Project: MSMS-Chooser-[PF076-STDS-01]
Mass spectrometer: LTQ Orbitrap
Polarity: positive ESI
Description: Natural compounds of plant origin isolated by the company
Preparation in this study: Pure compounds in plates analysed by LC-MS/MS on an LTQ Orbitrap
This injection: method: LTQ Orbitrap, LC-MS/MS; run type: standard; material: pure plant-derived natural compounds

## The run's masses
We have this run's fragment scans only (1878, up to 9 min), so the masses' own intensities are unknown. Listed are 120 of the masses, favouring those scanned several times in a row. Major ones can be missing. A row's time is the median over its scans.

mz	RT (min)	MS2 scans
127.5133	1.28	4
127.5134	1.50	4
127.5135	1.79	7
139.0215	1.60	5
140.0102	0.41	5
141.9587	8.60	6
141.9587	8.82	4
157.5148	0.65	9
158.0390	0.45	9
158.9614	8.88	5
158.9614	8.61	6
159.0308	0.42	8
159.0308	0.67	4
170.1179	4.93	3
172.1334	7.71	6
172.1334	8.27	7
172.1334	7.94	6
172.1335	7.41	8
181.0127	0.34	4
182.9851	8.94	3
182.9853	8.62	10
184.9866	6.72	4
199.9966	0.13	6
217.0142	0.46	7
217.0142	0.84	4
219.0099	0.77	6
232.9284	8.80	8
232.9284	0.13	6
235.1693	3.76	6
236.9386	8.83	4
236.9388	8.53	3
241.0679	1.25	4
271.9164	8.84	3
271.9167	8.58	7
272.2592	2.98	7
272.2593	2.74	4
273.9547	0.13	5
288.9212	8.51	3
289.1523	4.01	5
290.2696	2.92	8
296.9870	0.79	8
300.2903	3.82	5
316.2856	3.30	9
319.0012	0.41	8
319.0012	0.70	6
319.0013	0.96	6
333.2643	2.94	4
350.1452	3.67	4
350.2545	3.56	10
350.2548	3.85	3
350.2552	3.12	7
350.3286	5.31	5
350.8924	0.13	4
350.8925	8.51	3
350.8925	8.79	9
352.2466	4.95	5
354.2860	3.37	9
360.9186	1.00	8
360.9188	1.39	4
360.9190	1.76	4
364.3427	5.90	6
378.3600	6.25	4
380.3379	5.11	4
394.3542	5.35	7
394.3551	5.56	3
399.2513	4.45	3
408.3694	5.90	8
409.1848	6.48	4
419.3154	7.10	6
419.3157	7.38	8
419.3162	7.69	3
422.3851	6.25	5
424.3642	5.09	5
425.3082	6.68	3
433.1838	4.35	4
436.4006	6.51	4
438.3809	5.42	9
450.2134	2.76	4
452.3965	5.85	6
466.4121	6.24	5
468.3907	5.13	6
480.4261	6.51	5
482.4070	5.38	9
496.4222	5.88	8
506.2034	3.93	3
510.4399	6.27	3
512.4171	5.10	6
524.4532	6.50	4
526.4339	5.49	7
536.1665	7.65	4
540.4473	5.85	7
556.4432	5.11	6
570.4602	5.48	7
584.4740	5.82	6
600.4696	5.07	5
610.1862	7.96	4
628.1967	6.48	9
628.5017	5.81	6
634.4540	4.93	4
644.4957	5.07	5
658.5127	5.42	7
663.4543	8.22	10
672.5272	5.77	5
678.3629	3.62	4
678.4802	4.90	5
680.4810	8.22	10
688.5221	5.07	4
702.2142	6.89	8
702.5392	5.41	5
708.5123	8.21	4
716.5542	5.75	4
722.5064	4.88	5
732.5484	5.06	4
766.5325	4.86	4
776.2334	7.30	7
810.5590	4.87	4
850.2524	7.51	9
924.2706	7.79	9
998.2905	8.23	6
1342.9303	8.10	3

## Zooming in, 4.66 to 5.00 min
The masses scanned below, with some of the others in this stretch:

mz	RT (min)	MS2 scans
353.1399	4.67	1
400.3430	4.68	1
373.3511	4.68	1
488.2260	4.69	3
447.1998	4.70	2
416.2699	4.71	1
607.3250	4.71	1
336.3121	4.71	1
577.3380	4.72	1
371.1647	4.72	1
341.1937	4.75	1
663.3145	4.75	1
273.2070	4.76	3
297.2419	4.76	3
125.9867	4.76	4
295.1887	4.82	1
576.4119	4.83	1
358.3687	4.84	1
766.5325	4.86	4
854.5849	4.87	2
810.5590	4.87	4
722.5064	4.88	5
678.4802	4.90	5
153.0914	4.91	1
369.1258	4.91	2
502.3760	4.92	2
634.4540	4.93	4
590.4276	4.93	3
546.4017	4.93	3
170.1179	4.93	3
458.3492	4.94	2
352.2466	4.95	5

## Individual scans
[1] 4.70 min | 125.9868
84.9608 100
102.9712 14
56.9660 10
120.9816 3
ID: Reads as calcium adduct ion (CaC3H4NO2+). Estimated probability 0.65.

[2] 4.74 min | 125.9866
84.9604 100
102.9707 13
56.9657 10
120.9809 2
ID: Reads as calcium adduct ion (CaC3H4NO2+). Estimated probability 0.65.

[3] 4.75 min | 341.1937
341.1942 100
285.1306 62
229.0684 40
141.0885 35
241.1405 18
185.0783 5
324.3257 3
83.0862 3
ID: Neutral losses: C4H8 to 285.1306. Formula candidates: C16H30NaO6+ 0.16. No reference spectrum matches.

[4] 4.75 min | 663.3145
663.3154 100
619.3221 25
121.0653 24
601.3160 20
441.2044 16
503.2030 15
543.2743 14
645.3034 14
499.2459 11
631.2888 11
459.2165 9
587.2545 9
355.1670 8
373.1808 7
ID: Neutral losses: H2O to 645.3034, CH4O to 631.2888, CO2 to 619.3221. Formula candidates: C33H47N2O12+ 0.23. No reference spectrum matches.

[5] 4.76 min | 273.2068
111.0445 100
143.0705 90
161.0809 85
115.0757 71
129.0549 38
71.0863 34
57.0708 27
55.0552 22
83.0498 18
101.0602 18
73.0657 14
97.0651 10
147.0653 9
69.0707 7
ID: C15H29O4+; most likely C15H28O4 as [M+H]+. No structure assigned. Estimated probability 0.89. Likely class: Fatty Acyls. A better scan would help confirm this.
Peak formulas, by exact mass: 161.0809 C7H13O4+; 147.0653 C6H11O4+; 143.0705 C7H11O3+; 129.0549 C6H9O3+; 115.0757 C6H11O2+; 111.0445 C6H7O2+; 101.0602 C5H9O2+; 97.0651 C6H9O+; 83.0498 C5H7O+; 73.0657 C4H9O+; 71.0863 C5H11+; 69.0707 C5H9+; 57.0708 C4H9+; 55.0552 C4H7+
Candidates for C15H28O4 [M+H]+, with the chance of each: 10-O-butyl 1-O-methyl decanedioate, CCCCOC(=O)CCCCCCCCC(=O)OC 0.39; other 0.61

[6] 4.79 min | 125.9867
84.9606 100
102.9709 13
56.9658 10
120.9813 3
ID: Reads as calcium adduct ion (CaC3H4NO2+). Estimated probability 0.65.

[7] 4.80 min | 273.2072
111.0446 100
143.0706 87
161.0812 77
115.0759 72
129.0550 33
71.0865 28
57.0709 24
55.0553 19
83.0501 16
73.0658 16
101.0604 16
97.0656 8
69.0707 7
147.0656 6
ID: C15H29O4+; most likely C15H28O4 as [M+H]+. No structure assigned. Estimated probability 0.90. Likely class: Fatty Acyls. A better scan would help confirm this.
Peak formulas, by exact mass: 161.0812 C7H13O4+; 147.0656 C6H11O4+; 143.0706 C7H11O3+; 129.0550 C6H9O3+; 115.0759 C6H11O2+; 111.0446 C6H7O2+; 101.0604 C5H9O2+; 97.0656 C6H9O+; 83.0501 C5H7O+; 73.0658 C4H9O+; 71.0865 C5H11+; 69.0707 C5H9+; 57.0709 C4H9+; 55.0553 C4H7+
Candidates for C15H28O4 [M+H]+, with the chance of each: 10-O-butyl 1-O-methyl decanedioate, CCCCOC(=O)CCCCCCCCC(=O)OC 0.43; other 0.57

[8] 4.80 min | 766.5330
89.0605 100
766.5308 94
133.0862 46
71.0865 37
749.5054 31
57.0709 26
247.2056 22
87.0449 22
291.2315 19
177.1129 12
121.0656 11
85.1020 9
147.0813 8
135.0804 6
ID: [M+NH4]+ of C39H72O13; a weak lead is CCCCCCCCCc1ccc(OCCOCCOCCOCCOCCOCCOCCOCCOCCOCCOCCOCCO)cc1 or something close to it. Estimated probability 0.53. Likely class: Phenol ethers.
Peak formulas, by exact mass: 766.5308 C39H76NO13+ (precursor); 749.5054 C39H73O13+ (NH3 lost); 291.2315 C19H31O2+; 247.2056 C17H27O+; 177.1129 C8H17O4+; 147.0813 C10H11O+; 135.0804 C9H11O+; 133.0862 C6H13O3+; 121.0656 C8H9O+; 89.0605 C4H9O2+; 87.0449 C4H7O2+; 85.1020 C6H13+; 71.0865 C5H11+; 57.0709 C4H9+
Candidates for C39H72O13 [M+NH4]+, with the chance of each: CCCCCCCCCc1ccc(OCCOCCOCCOCCOCCOCCOCCOCCOCCOCCOCCOCCO)cc1 0.34; CCCCCCC(C)(C)c1ccc(OCCOCCOCCOCCOCCOCCOCCOCCOCCOCCOCCOCCO)cc1 0.10; CCC(C)CCC(CC)c1ccc(OCCOCCOCCOCCOCCOCCOCCOCCOCCOCCOCCOCCO)cc1 0.06; CCCCC(CCCC)c1ccc(OCCOCCOCCOCCOCCOCCOCCOCCOCCOCCOCCOCCO)cc1 0.03; other 0.47

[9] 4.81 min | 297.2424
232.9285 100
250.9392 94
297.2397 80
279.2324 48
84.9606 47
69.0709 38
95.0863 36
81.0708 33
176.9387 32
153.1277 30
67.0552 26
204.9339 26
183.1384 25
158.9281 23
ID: Neutral losses: H2O to 279.2324. Low-mass fragments fit 95.0863 C7H11+, 81.0708 C6H9+, 69.0709 C5H9+, 67.0552 C5H7+. No confident formula. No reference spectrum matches.

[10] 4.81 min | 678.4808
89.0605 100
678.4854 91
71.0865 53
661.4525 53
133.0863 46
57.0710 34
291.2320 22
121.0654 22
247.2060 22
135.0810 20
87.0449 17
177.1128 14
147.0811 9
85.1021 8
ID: C35H68NO11+; most likely C35H64O11 as [M+NH4]+. No structure assigned. Estimated probability 0.95.
Peak formulas, by exact mass: 678.4854 C35H68NO11+ (precursor); 661.4525 C35H65O11+ (NH3 lost); 291.2320 C19H31O2+; 247.2060 C17H27O+; 177.1128 C8H17O4+; 147.0811 C10H11O+; 135.0810 C9H11O+; 133.0863 C6H13O3+; 121.0654 C8H9O+; 89.0605 C4H9O2+; 87.0449 C4H7O2+; 85.1021 C6H13+; 71.0865 C5H11+; 57.0710 C4H9+
Candidates for C35H64O11 [M+NH4]+, with the chance of each: CCCCCCCCCc1ccc(OCCOCCOCCOCCOCCOCCOCCOCCOCCOCCO)cc1 0.29; CCCCCCC(C)(C)c1ccc(OCCOCCOCCOCCOCCOCCOCCOCCOCCOCCO)cc1 0.14; CC(C)C(C)CC(C)(C)c1ccc(OCCOCCOCCOCCOCCOCCOCCOCCOCCOCCO)cc1 0.06; CC(C)CCCCCCc1ccc(OCCOCCOCCOCCOCCOCCOCCOCCOCCOCCO)cc1 0.03; other 0.48

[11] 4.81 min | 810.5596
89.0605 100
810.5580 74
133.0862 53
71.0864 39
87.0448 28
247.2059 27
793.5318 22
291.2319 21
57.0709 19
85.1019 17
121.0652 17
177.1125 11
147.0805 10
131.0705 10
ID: [M+NH4]+ of C41H76O14; a weak lead is CCCCCCCCCc1ccc(OCCOCCOCCOCCOCCOCCOCCOCCOCCOCCOCCOCCOCCO)cc1 or something close to it. Estimated probability 0.52.
Peak formulas, by exact mass: 810.5580 C41H80NO14+ (precursor); 793.5318 C41H77O14+ (NH3 lost); 291.2319 C19H31O2+; 247.2059 C17H27O+; 177.1125 C8H17O4+; 147.0805 C10H11O+; 133.0862 C6H13O3+; 131.0705 C6H11O3+; 121.0652 C8H9O+; 89.0605 C4H9O2+; 87.0448 C4H7O2+; 85.1019 C6H13+; 71.0864 C5H11+; 57.0709 C4H9+
Candidates for C41H76O14 [M+NH4]+, with the chance of each: CCCCCCCCCc1ccc(OCCOCCOCCOCCOCCOCCOCCOCCOCCOCCOCCOCCOCCO)cc1 0.23; CCCCCCC(C)(C)c1ccc(OCCOCCOCCOCCOCCOCCOCCOCCOCCOCCOCCOCCOCCO)cc1 0.05; CCC(C)CCC(CC)c1ccc(OCCOCCOCCOCCOCCOCCOCCOCCOCCOCCOCCOCCOCCO)cc1 0.05; CCCCCC(C)(CC)c1ccc(OCCOCCOCCOCCOCCOCCOCCOCCOCCOCCOCCOCCOCCO)cc1 0.03; other 0.64

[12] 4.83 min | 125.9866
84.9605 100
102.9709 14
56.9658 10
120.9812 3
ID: Reads as calcium adduct ion (CaC3H4NO2+). Estimated probability 0.65.

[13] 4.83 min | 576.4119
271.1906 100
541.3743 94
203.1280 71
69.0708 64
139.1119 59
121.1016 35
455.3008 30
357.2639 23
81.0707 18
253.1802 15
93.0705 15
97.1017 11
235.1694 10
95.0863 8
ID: Best ion formula, uncertain: C30H58NO9+. The call may need more than this one scan. Estimated probability 0.58.
Peak formulas, by exact mass: 541.3743 C30H53O8+ (H2O + NH3 lost); 357.2639 C20H37O5+; 271.1906 C15H27O4+; 253.1802 C15H25O3+; 235.1694 C15H23O2+; 203.1280 C10H19O4+; 139.1119 C9H15O+; 121.1016 C9H13+; 97.1017 C7H13+; 95.0863 C7H11+; 93.0705 C7H9+; 81.0707 C6H9+; 69.0708 C5H9+
Candidates for C30H54O9 [M+NH4]+, with the chance of each: Anapoe-X-114, CC(C)(C)CC(C)(C)c1ccc(OCCOCCOCCOCCOCCOCCOCCOCCO)cc1 0.36; CCCCCCCCc1ccc(OCCOCCOCCOCCOCCOCCOCCOCCO)cc1 0.04; other 0.60

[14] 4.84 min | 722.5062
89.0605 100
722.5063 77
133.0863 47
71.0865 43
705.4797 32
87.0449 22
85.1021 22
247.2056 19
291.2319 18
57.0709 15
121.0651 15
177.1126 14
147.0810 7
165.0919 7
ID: [M+NH4]+ of C37H68O12; a weak lead is CCCCCCCCCc1ccc(OCCOCCOCCOCCOCCOCCOCCOCCOCCOCCOCCO)cc1 or something close to it. Estimated probability 0.52. Likely class: Phenol ethers.
Peak formulas, by exact mass: 722.5063 C37H72NO12+ (precursor); 705.4797 C37H69O12+ (NH3 lost); 291.2319 C19H31O2+; 247.2056 C17H27O+; 177.1126 C8H17O4+; 165.0919 C10H13O2+; 147.0810 C10H11O+; 133.0863 C6H13O3+; 121.0651 C8H9O+; 89.0605 C4H9O2+; 87.0449 C4H7O2+; 85.1021 C6H13+; 71.0865 C5H11+; 57.0709 C4H9+
Candidates for C37H68O12 [M+NH4]+, with the chance of each: CCCCCCCCCc1ccc(OCCOCCOCCOCCOCCOCCOCCOCCOCCOCCOCCO)cc1 0.37; CCCCCCC(C)(C)c1ccc(OCCOCCOCCOCCOCCOCCOCCOCCOCCOCCOCCO)cc1 0.11; CCC(C)CCC(CC)c1ccc(OCCOCCOCCOCCOCCOCCOCCOCCOCCOCCOCCO)cc1 0.06; other 0.46

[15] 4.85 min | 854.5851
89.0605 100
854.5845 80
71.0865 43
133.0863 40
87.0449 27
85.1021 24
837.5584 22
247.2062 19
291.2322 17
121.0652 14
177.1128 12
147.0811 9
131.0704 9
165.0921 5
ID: [M+NH4]+ of C43H80O15; a weak lead is CCCCCCCCCc1ccc(OCCOCCOCCOCCOCCOCCOCCOCCOCCOCCOCCOCCOCCOCCO)cc1 or something close to it. Estimated probability 0.52.
Peak formulas, by exact mass: 854.5845 C43H84NO15+ (precursor); 837.5584 C43H81O15+ (NH3 lost); 291.2322 C19H31O2+; 247.2062 C17H27O+; 177.1128 C8H17O4+; 165.0921 C10H13O2+; 147.0811 C10H11O+; 133.0863 C6H13O3+; 131.0704 C6H11O3+; 121.0652 C8H9O+; 89.0605 C4H9O2+; 87.0449 C4H7O2+; 85.1021 C6H13+; 71.0865 C5H11+
Candidates for C43H80O15 [M+NH4]+, with the chance of each: CCCCCCCCCc1ccc(OCCOCCOCCOCCOCCOCCOCCOCCOCCOCCOCCOCCOCCOCCO)cc1 0.33; CCC(C)CCC(CC)c1ccc(OCCOCCOCCOCCOCCOCCOCCOCCOCCOCCOCCOCCOCCOCCO)cc1 0.06; CCCCCCC(C)(C)c1ccc(OCCOCCOCCOCCOCCOCCOCCOCCOCCOCCOCCOCCOCCOCCO)cc1 0.04; other 0.57

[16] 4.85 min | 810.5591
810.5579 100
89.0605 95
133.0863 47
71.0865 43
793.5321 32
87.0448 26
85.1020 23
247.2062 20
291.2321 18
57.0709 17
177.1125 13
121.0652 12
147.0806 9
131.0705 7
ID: [M+NH4]+ of C41H76O14; a weak lead is CCCCCCCCCc1ccc(OCCOCCOCCOCCOCCOCCOCCOCCOCCOCCOCCOCCOCCO)cc1 or something close to it. Estimated probability 0.52.
Peak formulas, by exact mass: 810.5579 C41H80NO14+ (precursor); 793.5321 C41H77O14+ (NH3 lost); 291.2321 C19H31O2+; 247.2062 C17H27O+; 177.1125 C8H17O4+; 147.0806 C10H11O+; 133.0863 C6H13O3+; 131.0705 C6H11O3+; 121.0652 C8H9O+; 89.0605 C4H9O2+; 87.0448 C4H7O2+; 85.1020 C6H13+; 71.0865 C5H11+; 57.0709 C4H9+
Candidates for C41H76O14 [M+NH4]+, with the chance of each: CCCCCCCCCc1ccc(OCCOCCOCCOCCOCCOCCOCCOCCOCCOCCOCCOCCOCCO)cc1 0.23; CCCCCCC(C)(C)c1ccc(OCCOCCOCCOCCOCCOCCOCCOCCOCCOCCOCCOCCOCCO)cc1 0.05; CCC(C)CCC(CC)c1ccc(OCCOCCOCCOCCOCCOCCOCCOCCOCCOCCOCCOCCOCCO)cc1 0.05; CCCCCC(C)(CC)c1ccc(OCCOCCOCCOCCOCCOCCOCCOCCOCCOCCOCCOCCOCCO)cc1 0.03; other 0.64

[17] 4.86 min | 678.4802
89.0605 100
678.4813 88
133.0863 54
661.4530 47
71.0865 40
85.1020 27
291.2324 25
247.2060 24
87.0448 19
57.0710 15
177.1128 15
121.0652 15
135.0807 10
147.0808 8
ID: C35H68NO11+; most likely C35H64O11 as [M+NH4]+. No structure assigned. Estimated probability 0.96.
Peak formulas, by exact mass: 678.4813 C35H68NO11+ (precursor); 661.4530 C35H65O11+ (NH3 lost); 291.2324 C19H31O2+; 247.2060 C17H27O+; 177.1128 C8H17O4+; 147.0808 C10H11O+; 135.0807 C9H11O+; 133.0863 C6H13O3+; 121.0652 C8H9O+; 89.0605 C4H9O2+; 87.0448 C4H7O2+; 85.1020 C6H13+; 71.0865 C5H11+; 57.0710 C4H9+
Candidates for C35H64O11 [M+NH4]+, with the chance of each: CCCCCCCCCc1ccc(OCCOCCOCCOCCOCCOCCOCCOCCOCCOCCO)cc1 0.29; CCCCCCC(C)(C)c1ccc(OCCOCCOCCOCCOCCOCCOCCOCCOCCOCCO)cc1 0.14; CC(C)C(C)CC(C)(C)c1ccc(OCCOCCOCCOCCOCCOCCOCCOCCOCCOCCO)cc1 0.06; CC(C)CCCCCCc1ccc(OCCOCCOCCOCCOCCOCCOCCOCCOCCOCCO)cc1 0.03; other 0.48

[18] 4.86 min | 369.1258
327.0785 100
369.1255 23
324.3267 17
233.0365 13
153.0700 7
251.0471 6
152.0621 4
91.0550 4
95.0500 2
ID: [M+H]+ of C21H21O4P; a weak lead is diphenyl (4-propan-2-ylphenyl) phosphate, CC(C)c1ccc(OP(=O)(Oc2ccccc2)Oc2ccccc2)cc1 or something close to it. Estimated probability 0.51. Likely class: Organic phosphoric acids and derivatives.
Peak formulas, by exact mass: 369.1255 C21H22O4P+ (precursor); 327.0785 C18H16O4P+ (C3H6 lost); 251.0471 C12H12O4P+; 233.0365 C12H10O3P+; 153.0700 C12H9+; 91.0550 C7H7+

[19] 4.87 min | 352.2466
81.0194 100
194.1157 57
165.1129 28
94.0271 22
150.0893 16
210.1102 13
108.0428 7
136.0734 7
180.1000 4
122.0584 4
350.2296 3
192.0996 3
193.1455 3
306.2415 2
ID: C18H35NNaO4+; most likely C18H35NO4 as [M+Na]+. No structure assigned. Estimated probability 0.78.
Peak formulas, by exact mass: 210.1102 C9H17NNaO3+; 194.1157 C9H17NNaO2+; 165.1129 C7H17O4+; 150.0893 C7H13NNaO+; 136.0734 C6H11NNaO+; 108.0428 C4H7NNaO+; 94.0271 C3H5NNaO+
Candidates for C18H35NO4 [M+Na]+, with the chance of each: CCCCCCCCC1OOC(CCCCCCCC(N)=O)O1 (in silico) 0.19; other 0.81

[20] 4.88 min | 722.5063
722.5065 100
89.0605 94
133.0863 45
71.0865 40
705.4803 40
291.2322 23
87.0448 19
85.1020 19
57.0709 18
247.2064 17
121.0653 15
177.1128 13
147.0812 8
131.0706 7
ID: [M+NH4]+ of C37H68O12; a weak lead is CCCCCCCCCc1ccc(OCCOCCOCCOCCOCCOCCOCCOCCOCCOCCOCCO)cc1 or something close to it. Estimated probability 0.52. Likely class: Phenol ethers.
Peak formulas, by exact mass: 722.5065 C37H72NO12+ (precursor); 705.4803 C37H69O12+ (NH3 lost); 291.2322 C19H31O2+; 247.2064 C17H27O+; 177.1128 C8H17O4+; 147.0812 C10H11O+; 133.0863 C6H13O3+; 131.0706 C6H11O3+; 121.0653 C8H9O+; 89.0605 C4H9O2+; 87.0448 C4H7O2+; 85.1020 C6H13+; 71.0865 C5H11+; 57.0709 C4H9+
Candidates for C37H68O12 [M+NH4]+, with the chance of each: CCCCCCCCCc1ccc(OCCOCCOCCOCCOCCOCCOCCOCCOCCOCCOCCO)cc1 0.37; CCCCCCC(C)(C)c1ccc(OCCOCCOCCOCCOCCOCCOCCOCCOCCOCCOCCO)cc1 0.11; CCC(C)CCC(CC)c1ccc(OCCOCCOCCOCCOCCOCCOCCOCCOCCOCCOCCO)cc1 0.06; other 0.46

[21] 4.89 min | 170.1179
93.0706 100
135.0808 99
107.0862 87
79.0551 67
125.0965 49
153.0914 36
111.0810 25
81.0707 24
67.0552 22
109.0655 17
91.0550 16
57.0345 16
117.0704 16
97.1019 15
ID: Composition C9H16NO2+; not identified further. Estimated probability 1.00.
Peak formulas, by exact mass: 153.0914 C9H13O2+ (NH3 lost); 135.0808 C9H11O+ (H2O + NH3 lost); 125.0965 C8H13O+ (CH3NO lost); 117.0704 C9H9+ (2 H2O + NH3 lost); 111.0810 C7H11O+ (C2H5NO lost); 109.0655 C7H9O+ (C2H7NO lost); 107.0862 C8H11+ (CH5NO2 lost); 97.1019 C7H13+ (C2H3NO2 lost); 93.0706 C7H9+ (C2H7NO2 lost); 91.0550 C7H7+; 81.0707 C6H9+ (C3H7NO2 lost); 79.0551 C6H7+ (C3H9NO2 lost); 67.0552 C5H7+; 57.0345 C3H5O+

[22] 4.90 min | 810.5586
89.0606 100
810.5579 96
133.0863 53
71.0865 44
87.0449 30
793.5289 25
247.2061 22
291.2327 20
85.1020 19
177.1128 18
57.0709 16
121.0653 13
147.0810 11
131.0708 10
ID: C41H80NO14+; most likely C41H76O14 as [M+NH4]+. No structure assigned. Estimated probability 0.94. Likely class: Phenol ethers.
Peak formulas, by exact mass: 810.5579 C41H80NO14+ (precursor); 793.5289 C41H77O14+ (NH3 lost); 291.2327 C19H31O2+; 247.2061 C17H27O+; 177.1128 C8H17O4+; 147.0810 C10H11O+; 133.0863 C6H13O3+; 131.0708 C6H11O3+; 121.0653 C8H9O+; 89.0606 C4H9O2+; 87.0449 C4H7O2+; 85.1020 C6H13+; 71.0865 C5H11+; 57.0709 C4H9+
Candidates for C41H76O14 [M+NH4]+, with the chance of each: CCCCCCCCCc1ccc(OCCOCCOCCOCCOCCOCCOCCOCCOCCOCCOCCOCCOCCO)cc1 0.46; CCCCCCC(C)(C)c1ccc(OCCOCCOCCOCCOCCOCCOCCOCCOCCOCCOCCOCCOCCO)cc1 0.07; CCC(C)CCC(CC)c1ccc(OCCOCCOCCOCCOCCOCCOCCOCCOCCOCCOCCOCCOCCO)cc1 0.05; CCCCCC(C)(CC)c1ccc(OCCOCCOCCOCCOCCOCCOCCOCCOCCOCCOCCOCCOCCO)cc1 0.04; other 0.38

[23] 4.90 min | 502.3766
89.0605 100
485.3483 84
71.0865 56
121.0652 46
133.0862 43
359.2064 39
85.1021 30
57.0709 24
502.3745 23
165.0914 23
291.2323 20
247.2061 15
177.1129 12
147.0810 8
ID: C27H52NO7+; most likely C27H48O7 as [M+NH4]+. No structure assigned. Estimated probability 0.97. Likely class: Benzene and substituted derivatives.
Peak formulas, by exact mass: 502.3745 C27H52NO7+ (precursor); 485.3483 C27H49O7+ (NH3 lost); 359.2064 C18H31O7+; 247.2061 C17H27O+; 165.0914 C10H13O2+; 147.0810 C10H11O+; 121.0652 C8H9O+; 85.1021 C6H13+; 71.0865 C5H11+; 57.0709 C4H9+
Candidates for C27H48O7 [M+NH4]+, with the chance of each: CCCCCCC(C)(C)c1ccc(OCCOCCOCCOCCOCCOCCO)cc1 0.21; CCCCCCCCCc1ccc(OCCOCCOCCOCCOCCOCCO)cc1 0.14; other 0.65

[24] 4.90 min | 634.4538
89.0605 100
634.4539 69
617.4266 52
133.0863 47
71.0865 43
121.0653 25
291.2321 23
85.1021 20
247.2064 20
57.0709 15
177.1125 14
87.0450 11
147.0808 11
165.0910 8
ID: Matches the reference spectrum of Nonoxynol-9. Formula C33H60O10, ion [M+NH4]+, structure CCCCCCCCCc1ccc(OCCOCCOCCOCCOCCOCCOCCOCCOCCO)cc1.
Peak formulas, by exact mass: 634.4539 C33H64NO10+ (precursor); 617.4266 C33H61O10+ (NH3 lost); 291.2321 C19H31O2+; 247.2064 C17H27O+; 177.1125 C8H17O4+; 165.0910 C10H13O2+; 147.0808 C10H11O+; 133.0863 C6H13O3+; 121.0653 C8H9O+; 89.0605 C4H9O2+; 87.0450 C4H7O2+; 85.1021 C6H13+; 71.0865 C5H11+; 57.0709 C4H9+

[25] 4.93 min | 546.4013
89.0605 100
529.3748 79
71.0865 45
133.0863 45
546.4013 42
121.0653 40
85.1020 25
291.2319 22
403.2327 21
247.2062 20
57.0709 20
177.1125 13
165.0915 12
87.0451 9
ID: Tentatively CCCCCCCCCc1ccc(OCCOCCOCCOCCOCCOCCOCCO)cc1 (C29H52O8, [M+NH4]+). Estimated probability 0.56.
Peak formulas, by exact mass: 546.4013 C29H56NO8+ (precursor); 529.3748 C29H53O8+ (NH3 lost); 403.2327 C20H35O8+; 291.2319 C19H31O2+; 247.2062 C17H27O+; 165.0915 C10H13O2+; 121.0653 C8H9O+; 87.0451 C4H7O2+; 85.1020 C6H13+; 71.0865 C5H11+; 57.0709 C4H9+
Candidates for C29H52O8 [M+NH4]+, with the chance of each: CCCCCCCCCc1ccc(OCCOCCOCCOCCOCCOCCOCCO)cc1 0.56; CCCCCCC(C)(C)c1ccc(OCCOCCOCCOCCOCCOCCOCCO)cc1 0.09; CCC(C)CCC(CC)c1ccc(OCCOCCOCCOCCOCCOCCOCCO)cc1 0.04; other 0.31

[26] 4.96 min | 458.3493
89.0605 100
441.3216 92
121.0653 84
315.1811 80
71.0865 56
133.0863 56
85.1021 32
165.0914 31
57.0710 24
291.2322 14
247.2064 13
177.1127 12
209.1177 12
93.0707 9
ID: [M+NH4]+ of C25H44O6; a weak lead is CCCCCCC(C)(C)c1ccc(OCCOCCOCCOCCOCCO)cc1 or something close to it. Estimated probability 0.52.
Peak formulas, by exact mass: 441.3216 C25H45O6+ (NH3 lost); 315.1811 C16H27O6+; 247.2064 C17H27O+; 209.1177 C12H17O3+; 165.0914 C10H13O2+; 121.0653 C8H9O+; 93.0707 C7H9+; 85.1021 C6H13+; 71.0865 C5H11+; 57.0710 C4H9+
Candidates for C25H44O6 [M+NH4]+, with the chance of each: CCCCCCC(C)(C)c1ccc(OCCOCCOCCOCCOCCO)cc1 0.40; CCCCCCCCCc1ccc(OCCOCCOCCOCCOCCO)cc1 0.12; CCC(C)CCC(CC)c1ccc(OCCOCCOCCOCCOCCO)cc1 0.03; other 0.45

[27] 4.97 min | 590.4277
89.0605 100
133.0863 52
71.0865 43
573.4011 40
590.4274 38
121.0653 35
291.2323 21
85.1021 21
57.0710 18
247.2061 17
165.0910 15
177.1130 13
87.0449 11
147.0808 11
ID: [M+NH4]+ of C31H56O9; a weak lead is CCCCCCCCCc1ccc(OCCOCCOCCOCCOCCOCCOCCOCCO)cc1 or something close to it. Estimated probability 0.53.
Peak formulas, by exact mass: 590.4274 C31H60NO9+ (precursor); 573.4011 C31H57O9+ (NH3 lost); 291.2323 C19H31O2+; 247.2061 C17H27O+; 165.0910 C10H13O2+; 147.0808 C10H11O+; 121.0653 C8H9O+; 87.0449 C4H7O2+; 85.1021 C6H13+; 71.0865 C5H11+; 57.0710 C4H9+
Candidates for C31H56O9 [M+NH4]+, with the chance of each: CCCCCCCCCc1ccc(OCCOCCOCCOCCOCCOCCOCCOCCO)cc1 0.42; CCCCCCC(C)(C)c1ccc(OCCOCCOCCOCCOCCOCCOCCOCCO)cc1 0.07; CCC(C)CCC(CC)c1ccc(OCCOCCOCCOCCOCCOCCOCCOCCO)cc1 0.03; other 0.48

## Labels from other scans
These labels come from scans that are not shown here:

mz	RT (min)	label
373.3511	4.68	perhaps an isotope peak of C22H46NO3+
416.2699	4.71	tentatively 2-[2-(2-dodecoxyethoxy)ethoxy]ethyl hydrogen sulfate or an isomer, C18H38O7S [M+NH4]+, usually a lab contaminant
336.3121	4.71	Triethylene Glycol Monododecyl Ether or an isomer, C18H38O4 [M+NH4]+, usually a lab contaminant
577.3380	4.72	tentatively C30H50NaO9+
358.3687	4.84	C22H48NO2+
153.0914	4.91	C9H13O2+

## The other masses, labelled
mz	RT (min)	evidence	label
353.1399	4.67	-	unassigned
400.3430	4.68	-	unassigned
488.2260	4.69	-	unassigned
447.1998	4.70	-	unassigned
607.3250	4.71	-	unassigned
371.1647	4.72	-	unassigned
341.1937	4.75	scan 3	unassigned
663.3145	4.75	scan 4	unassigned
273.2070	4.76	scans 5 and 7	probably C15H28O4 [M+H]+
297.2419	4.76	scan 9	unassigned
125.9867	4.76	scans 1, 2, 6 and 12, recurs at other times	probably a calcium adduct ion (perhaps background, or a peak's tail)
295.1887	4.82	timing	probably [M+Na]+ of the molecule that gives 273.2070 (C15H28O4)
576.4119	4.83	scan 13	tentatively C30H58NO9+
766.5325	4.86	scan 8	tentatively CCCCCCCCCc1ccc(OCCOCCOCCOCCOCCOCCOCCOCCOCCOCCOCCOCCO)cc1 or an isomer, C39H72O13 [M+NH4]+, usually a lab contaminant
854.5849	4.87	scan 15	tentatively CCCCCCCCCc1ccc(OCCOCCOCCOCCOCCOCCOCCOCCOCCOCCOCCOCCOCCOCCO)cc1 or an isomer, C43H80O15 [M+NH4]+, usually a lab contaminant
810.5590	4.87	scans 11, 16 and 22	tentatively CCCCCCCCCc1ccc(OCCOCCOCCOCCOCCOCCOCCOCCOCCOCCOCCOCCOCCO)cc1 or an isomer, C41H76O14 [M+NH4]+, usually a lab contaminant
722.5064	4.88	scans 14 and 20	tentatively CCCCCCCCCc1ccc(OCCOCCOCCOCCOCCOCCOCCOCCOCCOCCOCCO)cc1 or an isomer, C37H68O12 [M+NH4]+, usually a lab contaminant
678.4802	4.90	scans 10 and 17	probably C35H64O11 [M+NH4]+, in a PEG-type series, so probably a contaminant
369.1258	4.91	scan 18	tentatively diphenyl (4-propan-2-ylphenyl) phosphate or an isomer, C21H21O4P [M+H]+, usually a lab contaminant
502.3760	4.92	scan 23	probably C27H48O7 [M+NH4]+, in a PEG-type series, so probably a contaminant
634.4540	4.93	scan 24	putatively Nonoxynol-9, C33H60O10 [M+NH4]+, usually a lab contaminant
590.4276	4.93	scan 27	tentatively CCCCCCCCCc1ccc(OCCOCCOCCOCCOCCOCCOCCOCCO)cc1 or an isomer, C31H56O9 [M+NH4]+, usually a lab contaminant
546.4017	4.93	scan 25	tentatively CCCCCCCCCc1ccc(OCCOCCOCCOCCOCCOCCOCCO)cc1, C29H52O8 [M+NH4]+, usually a lab contaminant
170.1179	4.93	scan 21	C9H16NO2+
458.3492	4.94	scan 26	tentatively CCCCCCC(C)(C)c1ccc(OCCOCCOCCOCCOCCO)cc1 or an isomer, C25H44O6 [M+NH4]+, usually a lab contaminant
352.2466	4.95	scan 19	probably C18H35NO4 [M+Na]+

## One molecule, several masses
- At 4.76 min, 2 masses probably come from one molecule, C15H28O4: 273.2070 [M+H]+ and 295.1887 [M+Na]+.